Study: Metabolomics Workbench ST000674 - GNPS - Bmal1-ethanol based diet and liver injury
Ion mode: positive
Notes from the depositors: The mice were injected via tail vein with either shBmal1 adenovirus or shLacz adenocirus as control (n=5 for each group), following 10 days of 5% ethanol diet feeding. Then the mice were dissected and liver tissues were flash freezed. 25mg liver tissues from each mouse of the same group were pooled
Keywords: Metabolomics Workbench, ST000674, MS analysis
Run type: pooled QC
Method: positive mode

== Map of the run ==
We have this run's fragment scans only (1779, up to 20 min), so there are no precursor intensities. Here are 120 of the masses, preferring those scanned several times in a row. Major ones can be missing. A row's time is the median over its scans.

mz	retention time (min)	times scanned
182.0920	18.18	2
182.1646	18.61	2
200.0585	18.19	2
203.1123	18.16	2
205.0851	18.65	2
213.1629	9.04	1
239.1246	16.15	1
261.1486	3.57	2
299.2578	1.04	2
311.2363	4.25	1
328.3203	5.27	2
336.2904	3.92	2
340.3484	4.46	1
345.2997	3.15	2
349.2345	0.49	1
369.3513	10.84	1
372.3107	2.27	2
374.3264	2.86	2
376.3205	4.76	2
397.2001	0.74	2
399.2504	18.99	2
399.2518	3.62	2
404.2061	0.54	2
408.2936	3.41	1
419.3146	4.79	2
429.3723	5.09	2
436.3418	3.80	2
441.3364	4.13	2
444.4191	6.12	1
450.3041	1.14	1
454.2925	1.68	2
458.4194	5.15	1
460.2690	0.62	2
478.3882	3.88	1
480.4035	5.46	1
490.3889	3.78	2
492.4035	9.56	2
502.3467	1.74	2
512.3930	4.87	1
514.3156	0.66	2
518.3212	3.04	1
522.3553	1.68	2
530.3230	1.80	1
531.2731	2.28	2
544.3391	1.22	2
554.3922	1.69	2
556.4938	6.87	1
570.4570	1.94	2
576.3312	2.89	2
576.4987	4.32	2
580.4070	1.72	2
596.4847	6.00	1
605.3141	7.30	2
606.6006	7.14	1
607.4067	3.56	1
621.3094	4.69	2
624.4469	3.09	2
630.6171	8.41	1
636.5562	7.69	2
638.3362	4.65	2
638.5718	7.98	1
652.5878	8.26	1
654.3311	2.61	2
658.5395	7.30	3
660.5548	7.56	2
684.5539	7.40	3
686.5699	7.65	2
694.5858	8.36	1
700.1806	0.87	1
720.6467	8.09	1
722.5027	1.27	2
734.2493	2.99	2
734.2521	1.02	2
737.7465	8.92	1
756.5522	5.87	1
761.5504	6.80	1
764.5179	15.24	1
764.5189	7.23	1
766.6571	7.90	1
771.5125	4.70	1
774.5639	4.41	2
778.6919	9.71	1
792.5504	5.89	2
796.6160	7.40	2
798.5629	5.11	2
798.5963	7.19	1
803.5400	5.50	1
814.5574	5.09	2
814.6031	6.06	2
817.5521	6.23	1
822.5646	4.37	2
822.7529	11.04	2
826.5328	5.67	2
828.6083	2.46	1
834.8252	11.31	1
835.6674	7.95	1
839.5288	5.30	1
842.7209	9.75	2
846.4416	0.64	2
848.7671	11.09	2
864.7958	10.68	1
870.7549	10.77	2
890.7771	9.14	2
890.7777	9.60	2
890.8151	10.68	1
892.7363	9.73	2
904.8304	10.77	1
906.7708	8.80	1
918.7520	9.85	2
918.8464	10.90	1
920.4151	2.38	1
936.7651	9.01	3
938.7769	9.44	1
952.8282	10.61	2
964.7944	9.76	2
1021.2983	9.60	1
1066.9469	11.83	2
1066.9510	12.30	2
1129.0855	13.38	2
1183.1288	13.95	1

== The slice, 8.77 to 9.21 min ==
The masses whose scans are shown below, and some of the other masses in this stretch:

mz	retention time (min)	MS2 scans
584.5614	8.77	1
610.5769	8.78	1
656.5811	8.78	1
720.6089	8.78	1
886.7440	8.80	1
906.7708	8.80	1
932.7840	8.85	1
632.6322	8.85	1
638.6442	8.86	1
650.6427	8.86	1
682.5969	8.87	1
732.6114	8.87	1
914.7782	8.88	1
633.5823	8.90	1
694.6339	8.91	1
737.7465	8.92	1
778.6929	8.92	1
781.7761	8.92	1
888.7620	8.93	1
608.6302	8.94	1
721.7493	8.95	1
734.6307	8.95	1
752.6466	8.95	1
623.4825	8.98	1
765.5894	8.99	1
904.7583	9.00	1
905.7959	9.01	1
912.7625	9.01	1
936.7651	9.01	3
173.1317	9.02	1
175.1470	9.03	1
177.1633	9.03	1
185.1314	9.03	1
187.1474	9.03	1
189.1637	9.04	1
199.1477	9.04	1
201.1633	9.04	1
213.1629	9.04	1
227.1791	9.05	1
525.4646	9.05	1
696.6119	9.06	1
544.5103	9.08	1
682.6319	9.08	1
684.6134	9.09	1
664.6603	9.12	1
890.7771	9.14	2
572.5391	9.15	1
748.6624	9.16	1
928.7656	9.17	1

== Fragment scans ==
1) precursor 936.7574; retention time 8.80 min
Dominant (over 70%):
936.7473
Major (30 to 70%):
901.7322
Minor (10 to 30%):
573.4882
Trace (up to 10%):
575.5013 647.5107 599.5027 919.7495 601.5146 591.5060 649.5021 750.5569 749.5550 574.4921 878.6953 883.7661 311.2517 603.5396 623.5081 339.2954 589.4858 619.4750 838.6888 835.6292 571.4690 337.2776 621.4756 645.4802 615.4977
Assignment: Ion formula probably C59H102NO7+. This scan alone may not settle the call.
Assigned peaks:
m/z 901.7322 C59H97O6+ (loss of H2O + NH3)
m/z 838.6888 C53H92NO6+ (loss of C6H10O)
m/z 649.5021 C39H69O7+
m/z 647.5107 C39H69NO6+•
m/z 623.5081 C41H67O4+
m/z 621.4756 C37H65O7+
m/z 619.4750 C41H63O4+
m/z 615.4977 C39H67O5+
m/z 599.5027 C39H67O4+
m/z 589.4858 C37H65O5+
m/z 575.5013 C37H67O4+
m/z 573.4882 C37H65O4+

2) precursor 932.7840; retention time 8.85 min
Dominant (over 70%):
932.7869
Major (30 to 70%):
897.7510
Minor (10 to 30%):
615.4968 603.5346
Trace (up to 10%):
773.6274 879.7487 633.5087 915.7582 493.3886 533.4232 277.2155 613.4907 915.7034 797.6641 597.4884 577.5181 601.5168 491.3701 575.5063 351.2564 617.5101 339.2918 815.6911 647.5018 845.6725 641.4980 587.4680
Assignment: Ion formula probably C57H106NO8+.
Assigned peaks:
m/z 932.7869 precursor
m/z 897.7510 C57H101O7+ (loss of H2O + NH3)
m/z 879.7487 C57H99O6+ (loss of 2 H2O + NH3)
m/z 815.6911 C55H91O4+
m/z 773.6274 C48H85O7+
m/z 633.5087 C39H69O6+
m/z 615.4968 C39H67O5+
m/z 603.5346 C39H71O4+
m/z 601.5168 C39H69O4+
m/z 577.5181 C37H69O4+
m/z 575.5063 C37H67O4+
m/z 533.4232 C33H57O5+
m/z 493.3886 C30H53O5+
m/z 491.3701 C37H47+
m/z 339.2918 C21H39O3+
m/z 277.2155 C18H29O2+

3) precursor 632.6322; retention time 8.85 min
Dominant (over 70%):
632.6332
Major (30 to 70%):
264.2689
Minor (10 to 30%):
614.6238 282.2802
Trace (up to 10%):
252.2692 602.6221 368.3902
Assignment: Composition C42H82NO2+; not identified further. Class: Sphingolipids.
Assigned peaks:
m/z 632.6332 precursor
m/z 614.6238 C42H80NO+ (loss of H2O)
m/z 602.6221 C41H80NO+ (loss of CH2O)
m/z 368.3902 C24H50NO+
m/z 282.2802 C18H36NO+
m/z 264.2689 C18H34N+
m/z 252.2692 C17H34N+

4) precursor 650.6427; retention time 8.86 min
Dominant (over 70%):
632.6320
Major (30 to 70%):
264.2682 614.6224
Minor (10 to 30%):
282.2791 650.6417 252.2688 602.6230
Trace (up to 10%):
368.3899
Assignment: Cer 18:1;O2/24:0, C42H83NO3, [M+H]+; ceramide by its class-specific fragments.
Assigned peaks:
m/z 650.6417 precursor
m/z 632.6320 C42H82NO2+ (loss of H2O)
m/z 614.6224 C42H80NO+ (loss of 2 H2O)
m/z 602.6230 C41H80NO+ (loss of CH4O2)
m/z 368.3899 C24H50NO+
m/z 282.2791 C18H36NO+
m/z 264.2682 C18H34N+
m/z 252.2688 C17H34N+

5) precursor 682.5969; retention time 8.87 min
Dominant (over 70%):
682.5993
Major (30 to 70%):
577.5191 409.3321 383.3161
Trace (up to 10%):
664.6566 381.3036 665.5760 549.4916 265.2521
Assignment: Level 3: TG 38:1 | C41H76O6 | [M+NH4]+. Only the total of carbons and double bonds is known.
Assigned peaks:
m/z 682.5993 precursor
m/z 577.5191 C37H69O4+
m/z 409.3321 C25H45O4+
m/z 383.3161 C23H43O4+

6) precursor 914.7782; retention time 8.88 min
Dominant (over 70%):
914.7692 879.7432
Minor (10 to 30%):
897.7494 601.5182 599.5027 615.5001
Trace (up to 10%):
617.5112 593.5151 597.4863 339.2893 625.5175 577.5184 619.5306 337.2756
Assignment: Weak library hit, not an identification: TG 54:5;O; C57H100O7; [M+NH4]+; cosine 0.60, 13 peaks. No formula scored well. Neutral losses: H2O + NH3 to 879.7432.

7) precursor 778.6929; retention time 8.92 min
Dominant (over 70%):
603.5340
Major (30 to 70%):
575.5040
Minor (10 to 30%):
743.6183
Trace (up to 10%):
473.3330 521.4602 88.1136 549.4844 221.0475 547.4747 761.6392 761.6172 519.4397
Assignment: Likely formula C48H88O6 ([M+NH4]+, ion C48H92NO6+). Class: Glycerolipids.
Assigned peaks:
m/z 603.5340 C39H71O4+
m/z 575.5040 C37H67O4+
m/z 547.4747 C35H63O4+
m/z 521.4602 C33H61O4+

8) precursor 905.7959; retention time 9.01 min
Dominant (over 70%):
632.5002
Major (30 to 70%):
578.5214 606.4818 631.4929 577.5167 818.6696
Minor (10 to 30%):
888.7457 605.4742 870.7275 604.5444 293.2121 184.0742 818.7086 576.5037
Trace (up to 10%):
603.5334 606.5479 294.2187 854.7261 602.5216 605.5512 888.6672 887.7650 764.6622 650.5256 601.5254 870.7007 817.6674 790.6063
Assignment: Ion formula probably C55H105N2O7+. Another ion of the same compound would help confirm this.

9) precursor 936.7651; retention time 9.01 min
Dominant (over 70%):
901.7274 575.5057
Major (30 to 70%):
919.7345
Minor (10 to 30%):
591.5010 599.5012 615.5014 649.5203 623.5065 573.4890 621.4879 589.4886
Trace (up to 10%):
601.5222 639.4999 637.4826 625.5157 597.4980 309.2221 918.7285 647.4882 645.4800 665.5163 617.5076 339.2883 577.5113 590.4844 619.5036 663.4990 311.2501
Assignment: Ion formula probably C59H102NO7+.
Assigned peaks:
m/z 919.7345 C59H99O7+ (loss of NH3)
m/z 901.7274 C59H97O6+ (loss of H2O + NH3)
m/z 665.5163 C43H69O5+
m/z 663.4990 C43H67O5+
m/z 649.5203 C43H69O4+
m/z 647.4882 C39H67O7+
m/z 639.4999 C41H67O5+
m/z 637.4826 C41H65O5+
m/z 623.5065 C41H67O4+
m/z 621.4879 C41H65O4+
m/z 615.5014 C39H67O5+
m/z 601.5222 C39H69O4+
m/z 599.5012 C39H67O4+
m/z 591.5010 C37H67O5+
m/z 575.5057 C37H67O4+
m/z 573.4890 C37H65O4+
m/z 339.2883 C21H39O3+
m/z 309.2221 C22H29O+

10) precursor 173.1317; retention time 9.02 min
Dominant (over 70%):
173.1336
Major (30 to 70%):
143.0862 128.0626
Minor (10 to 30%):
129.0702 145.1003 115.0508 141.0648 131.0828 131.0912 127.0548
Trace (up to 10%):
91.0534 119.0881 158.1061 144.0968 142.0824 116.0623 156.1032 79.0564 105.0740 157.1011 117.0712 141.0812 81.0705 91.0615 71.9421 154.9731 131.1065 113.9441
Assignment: Composition C13H17+; not identified further. This scan alone may not settle the call.

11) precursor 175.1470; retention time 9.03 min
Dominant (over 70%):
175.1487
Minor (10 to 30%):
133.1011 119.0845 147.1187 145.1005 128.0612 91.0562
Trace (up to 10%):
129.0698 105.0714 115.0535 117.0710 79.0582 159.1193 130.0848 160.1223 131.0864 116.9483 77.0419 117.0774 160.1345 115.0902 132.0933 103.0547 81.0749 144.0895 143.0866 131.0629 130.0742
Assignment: Ion formula probably C13H19+. This scan alone may not settle the call.

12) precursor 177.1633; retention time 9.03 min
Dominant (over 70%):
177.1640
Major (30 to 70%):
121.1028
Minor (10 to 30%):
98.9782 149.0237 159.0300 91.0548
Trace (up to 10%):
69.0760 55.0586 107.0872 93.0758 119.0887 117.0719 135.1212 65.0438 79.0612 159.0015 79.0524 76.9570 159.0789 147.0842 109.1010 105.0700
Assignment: Composition C13H21+; not identified further. This scan alone may not settle the call.

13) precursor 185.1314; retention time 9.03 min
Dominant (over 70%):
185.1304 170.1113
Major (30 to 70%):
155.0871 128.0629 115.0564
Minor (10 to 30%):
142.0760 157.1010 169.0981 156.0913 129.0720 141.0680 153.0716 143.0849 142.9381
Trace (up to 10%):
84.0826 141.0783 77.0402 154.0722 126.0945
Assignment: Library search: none. No formula scored well. Neutral losses: C2H4 to 157.1010, C3H6 to 143.0849. Small ions: 157.1010 C12H13+.

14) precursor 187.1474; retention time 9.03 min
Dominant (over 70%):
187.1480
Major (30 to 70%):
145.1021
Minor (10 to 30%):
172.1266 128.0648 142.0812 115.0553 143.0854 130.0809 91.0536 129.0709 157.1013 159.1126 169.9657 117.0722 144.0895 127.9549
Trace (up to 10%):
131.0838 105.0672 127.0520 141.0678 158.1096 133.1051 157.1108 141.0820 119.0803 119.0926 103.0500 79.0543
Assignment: Ion formula probably C14H19+. The call may need more than this one scan.

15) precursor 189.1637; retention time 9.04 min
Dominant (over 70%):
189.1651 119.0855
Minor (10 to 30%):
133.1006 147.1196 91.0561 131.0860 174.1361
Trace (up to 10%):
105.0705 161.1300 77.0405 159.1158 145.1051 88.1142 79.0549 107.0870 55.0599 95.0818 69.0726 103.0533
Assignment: Ion formula probably C14H21+. The call may need more than this one scan.
Assigned peaks:
m/z 189.1651 precursor
m/z 133.1006 C10H13+ (loss of C4H8)
m/z 131.0860 C10H11+ (loss of C4H10)
m/z 119.0855 C9H11+ (loss of C5H10)
m/z 105.0705 C8H9+ (loss of C6H12)
m/z 79.0549 C6H7+

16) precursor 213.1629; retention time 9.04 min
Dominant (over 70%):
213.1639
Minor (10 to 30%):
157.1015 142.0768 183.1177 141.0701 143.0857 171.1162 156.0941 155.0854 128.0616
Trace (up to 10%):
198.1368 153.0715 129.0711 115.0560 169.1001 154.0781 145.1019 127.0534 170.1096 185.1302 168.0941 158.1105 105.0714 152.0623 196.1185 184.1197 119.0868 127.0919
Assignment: Ion formula probably C16H21+.
Assigned peaks:
m/z 213.1639 precursor
m/z 183.1177 C14H15+ (loss of C2H6)
m/z 171.1162 C13H15+ (loss of C3H6)
m/z 170.1096 C13H14+•
m/z 157.1015 C12H13+ (loss of C4H8)
m/z 156.0941 C12H12+•
m/z 155.0854 C12H11+ (loss of C4H10)
m/z 145.1019 C11H13+ (loss of C5H8)
m/z 143.0857 C11H11+ (loss of C5H10)
m/z 141.0701 C11H9+ (loss of C5H12)
m/z 129.0711 C10H9+ (loss of C6H12)
m/z 128.0616 C10H8+•
m/z 119.0868 C9H11+ (loss of C7H10)

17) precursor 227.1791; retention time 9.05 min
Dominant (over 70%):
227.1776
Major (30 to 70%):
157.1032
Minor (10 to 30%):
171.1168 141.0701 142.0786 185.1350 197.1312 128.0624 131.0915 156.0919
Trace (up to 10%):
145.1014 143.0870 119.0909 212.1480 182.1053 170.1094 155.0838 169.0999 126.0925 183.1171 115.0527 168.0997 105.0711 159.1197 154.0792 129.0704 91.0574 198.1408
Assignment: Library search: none. No formula scored well. Neutral losses: C4H8 to 171.1168. Small ions: 171.1168 C13H15+, 145.1014 C11H13+, 143.0870 C11H11+, 141.0701 C11H9+, 129.0704 C10H9+, 105.0711 C8H9+.

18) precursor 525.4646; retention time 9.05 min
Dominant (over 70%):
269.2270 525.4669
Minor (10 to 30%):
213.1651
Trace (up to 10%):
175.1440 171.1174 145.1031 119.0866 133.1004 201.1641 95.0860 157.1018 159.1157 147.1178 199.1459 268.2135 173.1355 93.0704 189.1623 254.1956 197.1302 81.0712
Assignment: Tentatively VAE 16:0, CCCCCCCCCCCCCCCC(=O)OCC=C(C)C=CC=C(C)C=CC1=C(C)CCCC1(C)C or a related isomer (C36H60O2, [M+H]+). Class: Prenol lipids.
Assigned peaks:
m/z 525.4669 precursor
m/z 269.2270 C20H29+
m/z 213.1651 C16H21+
m/z 201.1641 C15H21+
m/z 171.1174 C13H15+
m/z 157.1018 C12H13+
m/z 133.1004 C10H13+
m/z 119.0866 C9H11+
m/z 95.0860 C7H11+

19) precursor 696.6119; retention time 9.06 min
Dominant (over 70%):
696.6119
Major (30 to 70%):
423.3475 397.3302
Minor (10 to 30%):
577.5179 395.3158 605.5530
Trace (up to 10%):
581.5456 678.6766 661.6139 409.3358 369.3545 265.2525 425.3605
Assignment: Ion formula probably C42H82NO6+.
Assigned peaks:
m/z 696.6119 precursor
m/z 605.5530 C39H73O4+ (loss of C3H9NO2)
m/z 577.5179 C37H69O4+
m/z 425.3605 C26H49O4+
m/z 423.3475 C26H47O4+
m/z 397.3302 C24H45O4+
m/z 395.3158 C24H43O4+
m/z 369.3545 C27H45+
m/z 265.2525 C18H33O+

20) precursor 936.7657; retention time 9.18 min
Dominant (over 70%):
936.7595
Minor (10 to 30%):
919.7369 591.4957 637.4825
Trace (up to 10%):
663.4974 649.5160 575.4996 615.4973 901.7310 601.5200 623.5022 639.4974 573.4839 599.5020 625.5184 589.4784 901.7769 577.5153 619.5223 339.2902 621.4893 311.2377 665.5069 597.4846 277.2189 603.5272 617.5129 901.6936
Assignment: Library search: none. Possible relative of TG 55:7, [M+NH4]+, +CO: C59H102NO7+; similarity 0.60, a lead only. No formula scored well. Neutral losses: H2O + NH3 to 901.7310.

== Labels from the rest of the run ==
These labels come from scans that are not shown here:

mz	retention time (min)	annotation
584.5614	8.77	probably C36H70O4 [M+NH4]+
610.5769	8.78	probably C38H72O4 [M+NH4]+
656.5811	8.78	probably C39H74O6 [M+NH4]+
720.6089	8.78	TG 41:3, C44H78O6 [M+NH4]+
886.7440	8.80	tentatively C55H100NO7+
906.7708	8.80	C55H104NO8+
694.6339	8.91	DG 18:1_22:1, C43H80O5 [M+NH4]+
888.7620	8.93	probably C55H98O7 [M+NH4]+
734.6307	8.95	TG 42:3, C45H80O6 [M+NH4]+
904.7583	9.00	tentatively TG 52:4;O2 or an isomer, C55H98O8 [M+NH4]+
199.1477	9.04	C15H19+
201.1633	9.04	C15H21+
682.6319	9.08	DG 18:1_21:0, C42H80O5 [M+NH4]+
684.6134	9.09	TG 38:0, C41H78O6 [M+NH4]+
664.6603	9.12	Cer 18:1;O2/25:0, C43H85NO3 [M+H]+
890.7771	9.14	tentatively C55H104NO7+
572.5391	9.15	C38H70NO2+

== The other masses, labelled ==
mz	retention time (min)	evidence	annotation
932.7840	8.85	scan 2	tentatively C57H106NO8+
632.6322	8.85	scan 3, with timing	probably [M+H-H2O]+ of the molecule that gives 650.6427 (Cer 18:1;O2/24:0)
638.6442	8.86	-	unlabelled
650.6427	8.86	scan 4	Cer 18:1;O2/24:0, C42H83NO3 [M+H]+
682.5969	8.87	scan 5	TG 38:1, C41H76O6 [M+NH4]+
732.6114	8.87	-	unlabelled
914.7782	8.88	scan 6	unlabelled
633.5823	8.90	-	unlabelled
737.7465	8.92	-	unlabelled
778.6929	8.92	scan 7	probably C48H88O6 [M+NH4]+
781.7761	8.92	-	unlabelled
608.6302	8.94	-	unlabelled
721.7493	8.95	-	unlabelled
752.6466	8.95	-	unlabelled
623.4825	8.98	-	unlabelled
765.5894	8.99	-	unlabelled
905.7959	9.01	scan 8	tentatively C55H105N2O7+
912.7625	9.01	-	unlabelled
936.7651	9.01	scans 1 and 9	tentatively C59H102NO7+
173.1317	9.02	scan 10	probably C13H17+
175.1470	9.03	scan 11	tentatively C13H19+
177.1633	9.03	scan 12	probably C13H21+
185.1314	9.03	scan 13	unlabelled
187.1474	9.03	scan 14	tentatively C14H19+
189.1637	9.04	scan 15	tentatively C14H21+
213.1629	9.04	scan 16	tentatively C16H21+
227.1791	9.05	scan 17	unlabelled
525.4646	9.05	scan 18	tentatively VAE 16:0 or an isomer, C36H60O2 [M+H]+
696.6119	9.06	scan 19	tentatively C42H82NO6+
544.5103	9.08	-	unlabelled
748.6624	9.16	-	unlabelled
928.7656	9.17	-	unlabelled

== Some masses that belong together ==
- At 8.86 min, 2 masses probably come from one molecule, Cer 18:1;O2/24:0 (C42H83NO3): 650.6427 [M+H]+ and 632.6322 [M+H-H2O]+.